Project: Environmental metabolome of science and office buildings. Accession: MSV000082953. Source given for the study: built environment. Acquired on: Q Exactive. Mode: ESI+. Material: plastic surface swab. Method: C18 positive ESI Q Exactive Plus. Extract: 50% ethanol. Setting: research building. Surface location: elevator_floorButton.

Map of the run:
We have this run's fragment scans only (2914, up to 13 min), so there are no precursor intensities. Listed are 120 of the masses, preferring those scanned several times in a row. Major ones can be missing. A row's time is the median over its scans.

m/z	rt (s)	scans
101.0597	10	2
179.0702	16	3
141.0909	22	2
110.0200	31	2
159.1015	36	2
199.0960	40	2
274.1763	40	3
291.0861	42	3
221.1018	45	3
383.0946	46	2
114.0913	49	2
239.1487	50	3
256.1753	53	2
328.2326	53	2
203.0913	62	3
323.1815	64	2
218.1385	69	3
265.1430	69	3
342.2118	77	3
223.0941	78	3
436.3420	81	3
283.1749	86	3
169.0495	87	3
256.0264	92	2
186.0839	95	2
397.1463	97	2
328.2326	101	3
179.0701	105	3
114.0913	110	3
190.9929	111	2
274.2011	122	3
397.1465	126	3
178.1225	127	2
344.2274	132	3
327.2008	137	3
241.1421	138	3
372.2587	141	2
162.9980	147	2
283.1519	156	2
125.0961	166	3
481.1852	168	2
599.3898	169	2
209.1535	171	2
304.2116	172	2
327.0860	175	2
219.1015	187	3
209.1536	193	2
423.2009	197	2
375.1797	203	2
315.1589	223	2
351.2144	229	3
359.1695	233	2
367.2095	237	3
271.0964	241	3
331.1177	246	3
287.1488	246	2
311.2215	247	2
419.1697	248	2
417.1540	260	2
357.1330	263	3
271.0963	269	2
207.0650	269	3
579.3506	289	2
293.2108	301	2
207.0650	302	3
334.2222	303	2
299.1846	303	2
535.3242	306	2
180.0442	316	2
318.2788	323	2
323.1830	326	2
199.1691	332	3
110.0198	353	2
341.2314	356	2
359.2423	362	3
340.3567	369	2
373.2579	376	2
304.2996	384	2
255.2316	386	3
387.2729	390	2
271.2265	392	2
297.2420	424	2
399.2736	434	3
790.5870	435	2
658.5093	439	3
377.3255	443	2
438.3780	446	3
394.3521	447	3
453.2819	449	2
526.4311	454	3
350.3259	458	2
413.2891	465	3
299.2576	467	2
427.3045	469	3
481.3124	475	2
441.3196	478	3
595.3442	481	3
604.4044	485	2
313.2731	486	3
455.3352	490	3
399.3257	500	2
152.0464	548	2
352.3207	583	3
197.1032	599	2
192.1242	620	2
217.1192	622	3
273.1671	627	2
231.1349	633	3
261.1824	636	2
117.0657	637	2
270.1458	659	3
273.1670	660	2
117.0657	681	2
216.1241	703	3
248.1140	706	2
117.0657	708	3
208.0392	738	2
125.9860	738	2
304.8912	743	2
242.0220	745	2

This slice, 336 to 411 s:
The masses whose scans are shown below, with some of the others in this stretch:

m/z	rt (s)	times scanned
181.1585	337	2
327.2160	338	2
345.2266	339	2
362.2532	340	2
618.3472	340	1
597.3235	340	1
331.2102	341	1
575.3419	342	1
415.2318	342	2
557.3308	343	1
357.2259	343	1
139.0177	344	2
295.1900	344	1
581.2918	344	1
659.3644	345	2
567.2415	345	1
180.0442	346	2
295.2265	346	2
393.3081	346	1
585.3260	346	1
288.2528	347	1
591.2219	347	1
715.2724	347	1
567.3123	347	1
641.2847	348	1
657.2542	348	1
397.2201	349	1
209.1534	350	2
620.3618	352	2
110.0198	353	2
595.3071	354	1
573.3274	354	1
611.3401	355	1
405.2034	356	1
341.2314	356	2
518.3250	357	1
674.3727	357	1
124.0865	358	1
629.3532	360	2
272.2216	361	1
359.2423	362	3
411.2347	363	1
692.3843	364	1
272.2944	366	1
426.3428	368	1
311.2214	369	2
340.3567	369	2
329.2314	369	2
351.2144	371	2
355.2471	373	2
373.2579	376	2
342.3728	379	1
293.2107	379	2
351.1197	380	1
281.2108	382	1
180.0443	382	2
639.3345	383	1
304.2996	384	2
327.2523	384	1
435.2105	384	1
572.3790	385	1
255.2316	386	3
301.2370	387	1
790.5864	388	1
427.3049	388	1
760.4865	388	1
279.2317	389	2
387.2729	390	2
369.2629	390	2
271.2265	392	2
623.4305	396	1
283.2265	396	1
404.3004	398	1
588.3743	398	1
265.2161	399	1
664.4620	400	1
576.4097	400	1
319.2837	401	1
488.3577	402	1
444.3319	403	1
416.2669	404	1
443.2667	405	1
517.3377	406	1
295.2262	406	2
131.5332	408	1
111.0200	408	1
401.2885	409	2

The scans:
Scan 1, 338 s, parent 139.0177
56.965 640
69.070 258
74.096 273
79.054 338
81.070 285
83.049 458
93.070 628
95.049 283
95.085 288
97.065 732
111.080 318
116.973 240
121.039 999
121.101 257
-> Formula: undetermined. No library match.

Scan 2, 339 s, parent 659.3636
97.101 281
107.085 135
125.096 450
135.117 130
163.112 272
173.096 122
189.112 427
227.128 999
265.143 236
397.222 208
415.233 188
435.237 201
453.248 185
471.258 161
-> Ranked ion formulas (unconfirmed): C33H55O13+, score 0.65. The first would be C33H54O13 as [M+H]+. If C33H55O13+: assigned ions: 471.258 C24H39O9+, 453.248 C24H37O8+, 435.237 C24H35O7+, 415.233 C21H35O8+, 397.222 C21H33O7+, 265.143 C15H21O4+, 227.128 C12H19O4+, 189.112 C9H17O4+, 173.096 C12H13O+, 163.112 C11H15O+, 135.117 C10H15+, 125.096 C8H13O+, 107.085 C8H11+, 97.101 C7H13+. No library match.

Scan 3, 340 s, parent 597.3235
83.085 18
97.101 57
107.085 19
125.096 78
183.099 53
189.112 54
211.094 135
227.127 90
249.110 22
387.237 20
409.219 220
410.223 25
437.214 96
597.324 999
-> Best ion formula, uncertain: C29H50NaO11+.
Annotated peaks: 83.085: C6H11+; 97.101: C7H13+; 107.085: C8H11+; 125.096: C8H13O+; 183.099: C8H16NaO3+; 189.112: C9H17O4+; 211.094: C9H16NaO4+; 227.127: C12H19O4+; 249.110: C12H18NaO4+; 387.237: C20H35O7+; 409.219: C20H34NaO7+ (C9H16O4 lost); 437.214: C21H34NaO8+ (C8H16O3 lost); 597.324: precursor

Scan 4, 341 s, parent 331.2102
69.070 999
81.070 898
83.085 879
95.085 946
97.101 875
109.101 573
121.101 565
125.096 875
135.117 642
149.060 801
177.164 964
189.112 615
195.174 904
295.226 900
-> Best ion formula, uncertain: C17H31O6+. This scan alone may not settle the call.
Annotated peaks: 69.070: C5H9+; 81.070: C6H9+; 83.085: C6H11+; 95.085: C7H11+; 97.101: C7H13+; 109.101: C8H13+; 121.101: C9H13+; 125.096: C8H13O+; 135.117: C10H15+ (C7H16O6 lost); 149.060: C9H9O2+; 177.164: C13H21+ (C4H10O6 lost); 189.112: C9H17O4+ (C8H14O2 lost); 195.174: C13H23O+ (C4H8O5 lost)

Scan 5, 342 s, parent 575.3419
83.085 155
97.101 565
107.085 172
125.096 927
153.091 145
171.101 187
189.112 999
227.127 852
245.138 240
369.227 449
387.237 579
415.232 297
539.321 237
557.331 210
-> Best ion formula, uncertain: C29H51O11+.
Annotated peaks: 83.085: C6H11+; 97.101: C7H13+; 107.085: C8H11+; 125.096: C8H13O+; 153.091: C9H13O2+; 171.101: C9H15O3+; 189.112: C9H17O4+; 227.127: C12H19O4+; 245.138: C12H21O5+; 369.227: C20H33O6+; 387.237: C20H35O7+ (C9H16O4 lost); 415.232: C21H35O8+ (C8H16O3 lost); 539.321: C29H47O9+ (2 H2O lost); 557.331: C29H49O10+ (H2O lost)

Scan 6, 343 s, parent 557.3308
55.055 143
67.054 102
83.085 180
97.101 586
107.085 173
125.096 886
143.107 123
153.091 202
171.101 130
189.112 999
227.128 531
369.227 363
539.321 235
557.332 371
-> Best ion formula, uncertain: C29H49O10+. This scan alone may not settle the call.
Annotated peaks: 55.055: C4H7+; 67.054: C5H7+; 83.085: C6H11+; 97.101: C7H13+; 107.085: C8H11+; 125.096: C8H13O+; 143.107: C8H15O2+; 153.091: C9H13O2+; 171.101: C9H15O3+; 189.112: C9H17O4+; 227.128: C12H19O4+; 369.227: C20H33O6+ (C9H16O4 lost); 539.321: C29H47O9+ (H2O lost); 557.332: precursor

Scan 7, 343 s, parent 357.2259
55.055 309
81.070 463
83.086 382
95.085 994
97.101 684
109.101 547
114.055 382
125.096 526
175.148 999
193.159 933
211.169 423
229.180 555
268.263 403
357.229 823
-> Precursor loses C6H10O4 to 211.169. Small ions: 125.096 C8H13O+, 114.055 C5H8NO2+, 109.101 C8H13+, 97.101 C7H13+, 95.085 C7H11+, 83.086 C6H11+, 81.070 C6H9+, 55.055 C4H7+. Formula: undetermined. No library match.

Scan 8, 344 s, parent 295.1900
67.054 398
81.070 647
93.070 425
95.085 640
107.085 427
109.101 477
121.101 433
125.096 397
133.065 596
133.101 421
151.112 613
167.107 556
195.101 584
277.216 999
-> Ion formula C17H27O4+; adduct and structure open.
Annotated peaks: 67.054: C5H7+; 81.070: C6H9+; 93.070: C7H9+; 95.085: C7H11+; 107.085: C8H11+ (C9H16O4 lost); 109.101: C8H13+ (C9H14O4 lost); 121.101: C9H13+ (C8H14O4 lost); 125.096: C8H13O+ (C9H14O3 lost); 133.065: C9H9O+ (C8H18O3 lost); 133.101: C10H13+ (C7H14O4 lost); 151.112: C10H15O+ (C7H12O3 lost); 167.107: C10H15O2+ (C7H12O2 lost); 195.101: C11H15O3+ (C6H12O lost)

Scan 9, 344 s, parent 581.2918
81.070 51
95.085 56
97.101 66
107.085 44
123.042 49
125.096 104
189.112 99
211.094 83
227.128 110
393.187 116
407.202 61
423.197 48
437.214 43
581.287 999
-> Small ions: 125.096 C8H13O+, 107.085 C8H11+, 97.101 C7H13+, 95.085 C7H11+, 81.070 C6H9+. Ranked ion formulas (unconfirmed): C28H46NaO11+, score 0.15. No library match.

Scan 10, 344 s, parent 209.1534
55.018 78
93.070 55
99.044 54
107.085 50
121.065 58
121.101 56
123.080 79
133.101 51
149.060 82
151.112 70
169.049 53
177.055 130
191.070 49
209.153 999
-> Ion formula C13H21O2+; adduct and structure open.
Annotated peaks: 55.018: C3H3O+ (C10H18O lost); 93.070: C7H9+ (C6H12O2 lost); 99.044: C5H7O2+ (C8H14 lost); 107.085: C8H11+ (C5H10O2 lost); 121.065: C8H9O+ (C5H12O lost); 121.101: C9H13+ (C4H8O2 lost); 123.080: C8H11O+ (C5H10O lost); 133.101: C10H13+ (C3H8O2 lost); 151.112: C10H15O+ (C3H6O lost); 209.153: precursor

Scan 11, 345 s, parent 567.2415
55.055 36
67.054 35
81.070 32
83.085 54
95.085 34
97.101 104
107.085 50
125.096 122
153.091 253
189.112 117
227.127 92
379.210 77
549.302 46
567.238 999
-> C26H40NaO12+; most likely C26H40O12 as [M+Na]+. No structure assigned.
Annotated peaks: 55.055: C4H7+; 67.054: C5H7+; 81.070: C6H9+; 83.085: C6H11+; 95.085: C7H11+; 97.101: C7H13+; 107.085: C8H11+; 125.096: C8H13O+; 153.091: C9H13O2+; 189.112: C9H17O4+; 227.127: C12H19O4+; 379.210: C21H31O6+ (C5H9NaO6 lost); 567.238: precursor

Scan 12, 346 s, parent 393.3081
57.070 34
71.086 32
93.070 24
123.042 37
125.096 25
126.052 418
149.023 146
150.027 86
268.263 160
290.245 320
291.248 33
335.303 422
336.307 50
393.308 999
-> Tentatively Myristamidopropyl betaine, CCCCCCCCCCCCCC(=O)NCCC[N+](C)(C)CC(=O)[O-] or a related isomer (C21H42N2O3, [M+Na]+). Likely class: Carboxylic acids and derivatives.
Annotated peaks: 57.070: C4H9+; 71.086: C5H11+; 93.070: C7H9+; 123.042: C5H8NaO2+; 125.096: C8H13O+; 126.052: C4H9NNaO2+; 268.263: C17H34NO+ (C4H8NNaO2 lost); 290.245: C17H33NNaO+ (C4H9NO2 lost); 335.303: C19H40N2NaO+ (C2H2O2 lost); 393.308: precursor

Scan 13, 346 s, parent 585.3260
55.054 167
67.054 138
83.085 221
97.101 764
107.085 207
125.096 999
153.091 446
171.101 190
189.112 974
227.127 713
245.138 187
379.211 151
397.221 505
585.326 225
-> Best ion formula, uncertain: C30H49O11+.
Annotated peaks: 55.054: C4H7+; 67.054: C5H7+; 83.085: C6H11+; 97.101: C7H13+; 107.085: C8H11+; 125.096: C8H13O+; 153.091: C9H13O2+; 171.101: C9H15O3+; 189.112: C9H17O4+; 227.127: C12H19O4+; 245.138: C12H21O5+; 379.211: C21H31O6+; 397.221: C21H33O7+ (C9H16O4 lost); 585.326: precursor

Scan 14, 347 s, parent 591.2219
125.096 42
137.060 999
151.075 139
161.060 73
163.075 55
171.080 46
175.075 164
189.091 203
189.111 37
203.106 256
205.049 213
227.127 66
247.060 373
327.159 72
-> Ranked ion formulas (unconfirmed): C33H35O10+, score 0.81. The first would be C33H34O10 as [M+H]+. If C33H35O10+: assigned product ions: 327.159 C20H23O4+, 247.060 C13H11O5+, 227.127 C12H19O4+, 205.049 C11H9O4+, 203.106 C13H15O2+, 189.091 C12H13O2+, 175.075 C11H11O2+, 171.080 C12H11O+, 163.075 C10H11O2+, 161.060 C10H9O2+, 151.075 C9H11O2+, 137.060 C8H9O2+, 125.096 C8H13O+. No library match.

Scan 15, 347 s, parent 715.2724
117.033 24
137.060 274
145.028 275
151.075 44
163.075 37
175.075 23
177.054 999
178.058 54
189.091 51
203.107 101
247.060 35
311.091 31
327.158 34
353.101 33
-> Best ion formula, uncertain: C40H43O12+. Likely class: Dibenzylbutane lignans.
Annotated peaks: 137.060: C8H9O2+; 145.028: C9H5O2+; 151.075: C9H11O2+; 177.054: C10H9O3+; 189.091: C12H13O2+; 203.107: C13H15O2+

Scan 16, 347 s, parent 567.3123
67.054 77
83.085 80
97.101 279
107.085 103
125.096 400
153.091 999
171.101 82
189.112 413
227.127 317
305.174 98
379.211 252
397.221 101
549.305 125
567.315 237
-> Best ion formula, uncertain: C28H48NaO10+. This ion alone may not settle the call.
Annotated peaks: 67.054: C5H7+; 83.085: C6H11+; 97.101: C7H13+; 107.085: C8H11+; 125.096: C8H13O+; 153.091: C9H13O2+; 171.101: C9H15O3+; 189.112: C9H17O4+; 227.127: C12H19O4+; 305.174: C18H25O4+; 379.211: C21H31O6+; 397.221: C21H33O7+ (C7H15NaO3 lost); 567.315: precursor

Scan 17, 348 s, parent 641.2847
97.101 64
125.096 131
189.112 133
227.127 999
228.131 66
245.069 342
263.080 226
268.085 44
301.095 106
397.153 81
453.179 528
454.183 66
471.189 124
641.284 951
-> Small ions: 125.096 C8H13O+, 97.101 C7H13+. Formula: undetermined. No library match.

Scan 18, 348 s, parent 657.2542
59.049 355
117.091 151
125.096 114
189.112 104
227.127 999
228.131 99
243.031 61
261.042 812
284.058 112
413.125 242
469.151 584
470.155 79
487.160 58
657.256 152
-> Small ions: 125.096 C8H13O+, 117.091 C6H13O2+, 59.049 C3H7O+. Formula: undetermined. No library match.

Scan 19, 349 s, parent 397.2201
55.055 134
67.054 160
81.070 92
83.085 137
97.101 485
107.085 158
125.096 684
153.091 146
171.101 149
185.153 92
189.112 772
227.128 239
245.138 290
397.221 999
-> Best ion formula, uncertain: C21H33O7+. Possibly formed in the source.
Annotated peaks: 55.055: C4H7+; 67.054: C5H7+; 81.070: C6H9+; 83.085: C6H11+; 97.101: C7H13+; 107.085: C8H11+; 125.096: C8H13O+; 153.091: C9H13O2+; 171.101: C9H15O3+; 185.153: C11H21O2+; 189.112: C9H17O4+; 227.128: C12H19O4+ (C9H14O3 lost); 245.138: C12H21O5+ (C9H12O2 lost); 397.221: precursor

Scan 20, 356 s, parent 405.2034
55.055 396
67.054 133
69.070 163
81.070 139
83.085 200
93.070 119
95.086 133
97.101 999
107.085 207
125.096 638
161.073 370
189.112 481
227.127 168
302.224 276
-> Small ions: 125.096 C8H13O+, 107.085 C8H11+, 97.101 C7H13+, 95.086 C7H11+, 93.070 C7H9+, 83.085 C6H11+, 81.070 C6H9+, 69.070 C5H9+, 67.054 C5H7+, 55.055 C4H7+. Ranked ion formulas (unconfirmed): C19H34O7P+, score 0.33; C24H30NaO4+, score 0.08. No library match.

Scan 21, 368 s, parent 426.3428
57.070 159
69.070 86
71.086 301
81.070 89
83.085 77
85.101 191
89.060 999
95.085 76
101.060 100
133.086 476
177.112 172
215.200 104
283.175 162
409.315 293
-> C21H48NO7+; most likely C21H44O7 as [M+NH4]+. No structure assigned. Likely class: Organooxygen compounds.
Annotated peaks: 57.070: C4H9+; 69.070: C5H9+; 71.086: C5H11+; 81.070: C6H9+; 83.085: C6H11+; 85.101: C6H13+; 89.060: C4H9O2+; 95.085: C7H11+; 101.060: C5H9O2+; 133.086: C6H13O3+; 177.112: C8H17O4+; 215.200: C13H27O2+; 283.175: C12H27O7+ (C9H21N lost); 409.315: C21H45O7+ (NH3 lost)

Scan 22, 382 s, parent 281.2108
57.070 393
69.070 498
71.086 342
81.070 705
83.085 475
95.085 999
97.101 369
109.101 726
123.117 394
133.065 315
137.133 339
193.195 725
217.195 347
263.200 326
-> Ion formula C17H29O3+; adduct and structure open.
Annotated peaks: 57.070: C4H9+; 69.070: C5H9+; 71.086: C5H11+; 81.070: C6H9+; 83.085: C6H11+ (C11H18O3 lost); 95.085: C7H11+ (C10H18O3 lost); 97.101: C7H13+ (C10H16O3 lost); 109.101: C8H13+ (C9H16O3 lost); 123.117: C9H15+ (C8H14O3 lost); 133.065: C9H9O+; 137.133: C10H17+ (C7H12O3 lost); 193.195: C14H25+ (C3H4O3 lost); 217.195: C16H25+ (CH2O2 + H2O lost); 263.200: C17H27O2+ (H2O lost)

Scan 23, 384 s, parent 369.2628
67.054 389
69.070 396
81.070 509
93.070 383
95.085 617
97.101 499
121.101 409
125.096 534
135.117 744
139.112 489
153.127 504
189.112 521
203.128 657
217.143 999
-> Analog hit: FA 16:1 | [M+H-H2O]+ | delta +132.0423 | +C5H8O4. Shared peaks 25, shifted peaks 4. That gives C21H37O5+. The link is tentative.
Annotated peaks: 67.054: C5H7+; 69.070: C5H9+; 81.070: C6H9+; 93.070: C7H9+; 95.085: C7H11+; 97.101: C7H13+; 121.101: C9H13+; 125.096: C8H13O+; 135.117: C10H15+; 139.112: C9H15O+; 153.127: C10H17O+; 189.112: C9H17O4+ (C12H20O lost); 203.128: C10H19O4+ (C11H18O lost); 217.143: C11H21O4+ (C10H16O lost)

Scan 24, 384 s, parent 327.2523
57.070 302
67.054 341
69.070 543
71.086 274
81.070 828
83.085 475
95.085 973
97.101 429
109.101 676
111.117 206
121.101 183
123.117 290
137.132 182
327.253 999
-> Ion formula C19H35O4+; adduct and structure open.
Annotated peaks: 57.070: C4H9+; 67.054: C5H7+; 69.070: C5H9+; 71.086: C5H11+; 81.070: C6H9+; 83.085: C6H11+; 95.085: C7H11+; 97.101: C7H13+; 109.101: C8H13+; 111.117: C8H15+; 121.101: C9H13+; 123.117: C9H15+; 137.132: C10H17+ (C9H18O4 lost); 327.253: precursor

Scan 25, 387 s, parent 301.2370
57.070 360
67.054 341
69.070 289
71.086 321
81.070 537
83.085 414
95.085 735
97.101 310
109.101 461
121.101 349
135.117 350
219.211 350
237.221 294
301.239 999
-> C17H33O4+; most likely C17H32O4 as [M+H]+. No structure assigned. Likely class: Fatty Acyls.
Annotated peaks: 57.070: C4H9+; 67.054: C5H7+; 69.070: C5H9+; 71.086: C5H11+; 81.070: C6H9+; 83.085: C6H11+; 95.085: C7H11+; 97.101: C7H13+; 109.101: C8H13+ (C9H20O4 lost); 121.101: C9H13+; 135.117: C10H15+; 219.211: C16H27+; 237.221: C16H29O+ (CH2O2 + H2O lost); 301.239: precursor
Chance of each structure for C17H32O4 [M+H]+: Heptadecanedioic acid, O=C(O)CCCCCCCCCCCCCCCC(=O)O: 0.46; other: 0.54

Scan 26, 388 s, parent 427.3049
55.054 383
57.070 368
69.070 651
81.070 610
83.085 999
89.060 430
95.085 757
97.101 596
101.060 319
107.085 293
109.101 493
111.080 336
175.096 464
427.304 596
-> Best ion formula, uncertain: C24H43O6+.
Annotated peaks: 55.054: C4H7+; 57.070: C4H9+; 69.070: C5H9+; 81.070: C6H9+; 83.085: C6H11+; 95.085: C7H11+; 97.101: C7H13+; 101.060: C5H9O2+; 107.085: C8H11+; 109.101: C8H13+; 111.080: C7H11O+; 175.096: C8H15O4+; 427.304: precursor

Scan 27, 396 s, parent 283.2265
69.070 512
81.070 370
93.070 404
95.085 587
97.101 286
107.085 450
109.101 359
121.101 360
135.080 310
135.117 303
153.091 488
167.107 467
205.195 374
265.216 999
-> Level 3: related to FA 16:1, with +CO (+27.9949 Da). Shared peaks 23, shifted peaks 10. Ion C17H31O3+, neutral C17H30O3. The formula is firmer than the structure.
Annotated peaks: 69.070: C5H9+; 81.070: C6H9+; 93.070: C7H9+ (C10H22O3 lost); 95.085: C7H11+ (C10H20O3 lost); 97.101: C7H13+ (C10H18O3 lost); 107.085: C8H11+ (C9H20O3 lost); 109.101: C8H13+ (C9H18O3 lost); 121.101: C9H13+ (C8H18O3 lost); 135.080: C9H11O+; 135.117: C10H15+ (C7H16O3 lost); 153.091: C9H13O2+ (C8H18O lost); 167.107: C10H15O2+ (C7H16O lost); 265.216: C17H29O2+ (H2O lost)

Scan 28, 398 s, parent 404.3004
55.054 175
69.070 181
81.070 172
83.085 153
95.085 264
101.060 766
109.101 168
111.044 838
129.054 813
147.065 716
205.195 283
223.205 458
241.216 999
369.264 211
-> C21H42NO6+; most likely C21H38O6 as [M+NH4]+. No structure assigned. Likely class: Fatty Acyls.
Annotated peaks: 55.054: C4H7+; 69.070: C5H9+; 81.070: C6H9+; 83.085: C6H11+; 95.085: C7H11+; 101.060: C5H9O2+; 109.101: C8H13+; 111.044: C6H7O2+; 129.054: C6H9O3+; 147.065: C6H11O4+; 205.195: C15H25+; 223.205: C15H27O+ (C6H15NO5 lost); 241.216: C15H29O2+ (C6H13NO4 lost); 369.264: C21H37O5+ (H2O + NH3 lost)

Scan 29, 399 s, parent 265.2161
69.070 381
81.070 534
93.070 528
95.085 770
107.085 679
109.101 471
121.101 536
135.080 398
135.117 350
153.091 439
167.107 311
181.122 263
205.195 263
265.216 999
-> Ion formula C17H29O2+; adduct and structure open. Likely class: Fatty Acyls.
Annotated peaks: 69.070: C5H9+ (C12H20O2 lost); 81.070: C6H9+ (C11H20O2 lost); 93.070: C7H9+ (C10H20O2 lost); 95.085: C7H11+ (C10H18O2 lost); 107.085: C8H11+ (C9H18O2 lost); 109.101: C8H13+ (C9H16O2 lost); 121.101: C9H13+ (C8H16O2 lost); 135.080: C9H11O+ (C8H18O lost); 135.117: C10H15+ (C7H14O2 lost); 153.091: C9H13O2+ (C8H16 lost); 167.107: C10H15O2+ (C7H14 lost); 181.122: C11H17O2+ (C6H12 lost); 205.195: C15H25+ (C2H4O2 lost); 265.216: precursor

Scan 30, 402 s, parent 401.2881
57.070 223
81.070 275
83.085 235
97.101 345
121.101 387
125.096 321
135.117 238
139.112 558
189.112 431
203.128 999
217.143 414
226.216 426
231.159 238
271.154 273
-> Level 3: related to the [M+H-H2O]+ ion of 16-hydroxypalmitic acid, O=C(O)CCCCCCCCCCCCCCCO, with +C6H10O4 (+146.0579 Da). (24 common, 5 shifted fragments) That gives C22H41O6+. Treat the relationship as a lead only.
Annotated peaks: 57.070: C4H9+; 81.070: C6H9+; 83.085: C6H11+; 97.101: C7H13+; 121.101: C9H13+; 125.096: C8H13O+; 135.117: C10H15+; 139.112: C9H15O+; 203.128: C10H19O4+ (C12H22O2 lost); 217.143: C11H21O4+ (C11H20O2 lost); 231.159: C12H23O4+ (C10H18O2 lost); 271.154: C14H23O5+ (C8H18O lost)

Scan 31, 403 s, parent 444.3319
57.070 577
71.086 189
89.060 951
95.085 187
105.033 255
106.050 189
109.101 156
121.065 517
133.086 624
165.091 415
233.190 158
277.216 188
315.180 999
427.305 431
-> Ion formula C24H46NO6+; adduct and structure open.
Annotated peaks: 57.070: C4H9+; 71.086: C5H11+; 95.085: C7H11+; 105.033: C7H5O+; 109.101: C8H13+; 121.065: C8H9O+; 165.091: C10H13O2+; 233.190: C16H25O+; 315.180: C16H27O6+ (C8H19N lost); 427.305: C24H43O6+ (NH3 lost)

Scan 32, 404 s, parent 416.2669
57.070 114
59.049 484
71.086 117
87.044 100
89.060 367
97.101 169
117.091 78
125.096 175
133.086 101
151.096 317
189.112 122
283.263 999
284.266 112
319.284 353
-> Best ion formula, uncertain: C18H42NO7S+. Likely class: Organic sulfuric acids and derivatives. This scan alone may not settle the call.
Annotated peaks: 57.070: C4H9+; 59.049: C3H7O+; 71.086: C5H11+; 87.044: C4H7O2+; 89.060: C4H9O2+; 97.101: C7H13+; 117.091: C6H13O2+; 125.096: C8H13O+; 133.086: C6H13O3+; 151.096: C6H15O4+; 189.112: C9H17O4+; 319.284: C18H39O4+ (H3NO3S lost)

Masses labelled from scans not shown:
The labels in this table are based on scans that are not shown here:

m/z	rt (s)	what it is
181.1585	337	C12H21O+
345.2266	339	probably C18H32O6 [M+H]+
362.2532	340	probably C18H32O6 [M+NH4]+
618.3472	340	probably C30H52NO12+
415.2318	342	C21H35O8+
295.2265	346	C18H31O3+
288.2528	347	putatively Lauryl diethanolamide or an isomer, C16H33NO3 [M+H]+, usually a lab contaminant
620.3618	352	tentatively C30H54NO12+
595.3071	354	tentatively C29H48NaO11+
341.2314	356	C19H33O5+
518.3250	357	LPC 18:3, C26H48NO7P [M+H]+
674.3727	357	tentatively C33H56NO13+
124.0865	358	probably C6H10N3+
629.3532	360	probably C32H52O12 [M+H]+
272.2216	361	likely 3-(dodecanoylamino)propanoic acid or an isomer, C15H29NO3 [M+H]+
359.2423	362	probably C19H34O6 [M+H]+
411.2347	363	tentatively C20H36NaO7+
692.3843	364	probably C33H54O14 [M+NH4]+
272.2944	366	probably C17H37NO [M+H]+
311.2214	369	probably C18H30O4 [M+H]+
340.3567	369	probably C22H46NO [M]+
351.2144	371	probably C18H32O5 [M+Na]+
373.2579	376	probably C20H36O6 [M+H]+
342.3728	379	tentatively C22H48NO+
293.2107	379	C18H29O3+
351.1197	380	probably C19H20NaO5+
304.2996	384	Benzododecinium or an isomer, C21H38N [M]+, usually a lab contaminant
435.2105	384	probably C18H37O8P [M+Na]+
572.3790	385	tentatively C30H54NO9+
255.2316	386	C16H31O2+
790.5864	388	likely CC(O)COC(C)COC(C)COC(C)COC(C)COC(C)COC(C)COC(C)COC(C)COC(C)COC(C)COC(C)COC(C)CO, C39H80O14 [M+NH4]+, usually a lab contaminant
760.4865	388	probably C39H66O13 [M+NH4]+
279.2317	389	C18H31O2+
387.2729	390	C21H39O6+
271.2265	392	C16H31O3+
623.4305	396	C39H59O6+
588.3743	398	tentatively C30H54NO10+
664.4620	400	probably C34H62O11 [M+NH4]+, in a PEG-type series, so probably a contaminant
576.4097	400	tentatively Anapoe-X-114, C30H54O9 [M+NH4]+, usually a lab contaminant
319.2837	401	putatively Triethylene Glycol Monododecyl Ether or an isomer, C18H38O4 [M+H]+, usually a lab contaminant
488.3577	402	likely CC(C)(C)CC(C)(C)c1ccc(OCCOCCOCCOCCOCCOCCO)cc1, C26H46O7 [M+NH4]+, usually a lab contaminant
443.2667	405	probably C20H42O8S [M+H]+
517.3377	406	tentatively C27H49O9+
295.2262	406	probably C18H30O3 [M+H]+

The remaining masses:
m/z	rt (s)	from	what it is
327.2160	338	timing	probably [M+H-H2O]+ of the molecule that gives 345.2266 (C18H32O6)
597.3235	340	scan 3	tentatively C29H50NaO11+
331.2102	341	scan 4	tentatively C17H31O6+
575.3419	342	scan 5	tentatively C29H51O11+
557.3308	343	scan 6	tentatively C29H49O10+
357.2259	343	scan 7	not assigned
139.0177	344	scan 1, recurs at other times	not assigned (perhaps background, or a peak's tail)
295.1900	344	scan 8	C17H27O4+
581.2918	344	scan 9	not assigned
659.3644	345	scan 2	not assigned
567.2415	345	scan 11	probably C26H40O12 [M+Na]+
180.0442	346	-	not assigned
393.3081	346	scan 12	tentatively Myristamidopropyl betaine or an isomer, C21H42N2O3 [M+Na]+, usually a lab contaminant
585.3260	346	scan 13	tentatively C30H49O11+
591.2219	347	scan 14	not assigned
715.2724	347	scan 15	tentatively C40H43O12+
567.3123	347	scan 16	tentatively C28H48NaO10+
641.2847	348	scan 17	not assigned
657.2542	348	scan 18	not assigned
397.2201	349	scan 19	tentatively C21H33O7+
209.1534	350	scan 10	C13H21O2+
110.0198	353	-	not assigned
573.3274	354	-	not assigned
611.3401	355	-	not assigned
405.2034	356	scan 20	not assigned
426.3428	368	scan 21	probably C21H44O7 [M+NH4]+
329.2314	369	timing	probably [M+H]+ of the molecule that gives 351.2144 (C18H32O5)
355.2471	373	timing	probably [M+H-H2O]+ of the molecule that gives 373.2579 (C20H36O6)
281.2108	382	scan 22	C17H29O3+
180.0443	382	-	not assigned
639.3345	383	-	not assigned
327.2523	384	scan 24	C19H35O4+
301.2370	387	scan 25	probably C17H32O4 [M+H]+
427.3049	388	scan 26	tentatively C24H43O6+
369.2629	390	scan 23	C21H37O5+
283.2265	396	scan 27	C17H31O3+
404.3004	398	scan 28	probably C21H38O6 [M+NH4]+
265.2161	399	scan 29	C17H29O2+
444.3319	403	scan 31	C24H46NO6+, in a PEG-type series, so probably a contaminant
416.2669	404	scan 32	tentatively C18H42NO7S+
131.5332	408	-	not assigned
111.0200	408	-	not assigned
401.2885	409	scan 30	C22H41O6+

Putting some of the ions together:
- At 339 s, 2 masses probably come from one molecule, C18H32O6: 345.2266 [M+H]+ and 327.2160 [M+H-H2O]+.
- At 371 s, 2 masses probably come from one molecule, C18H32O5: 351.2144 [M+Na]+ and 329.2314 [M+H]+.
- At 376 s, 2 masses probably come from one molecule, C20H36O6: 373.2579 [M+H]+ and 355.2471 [M+H-H2O]+.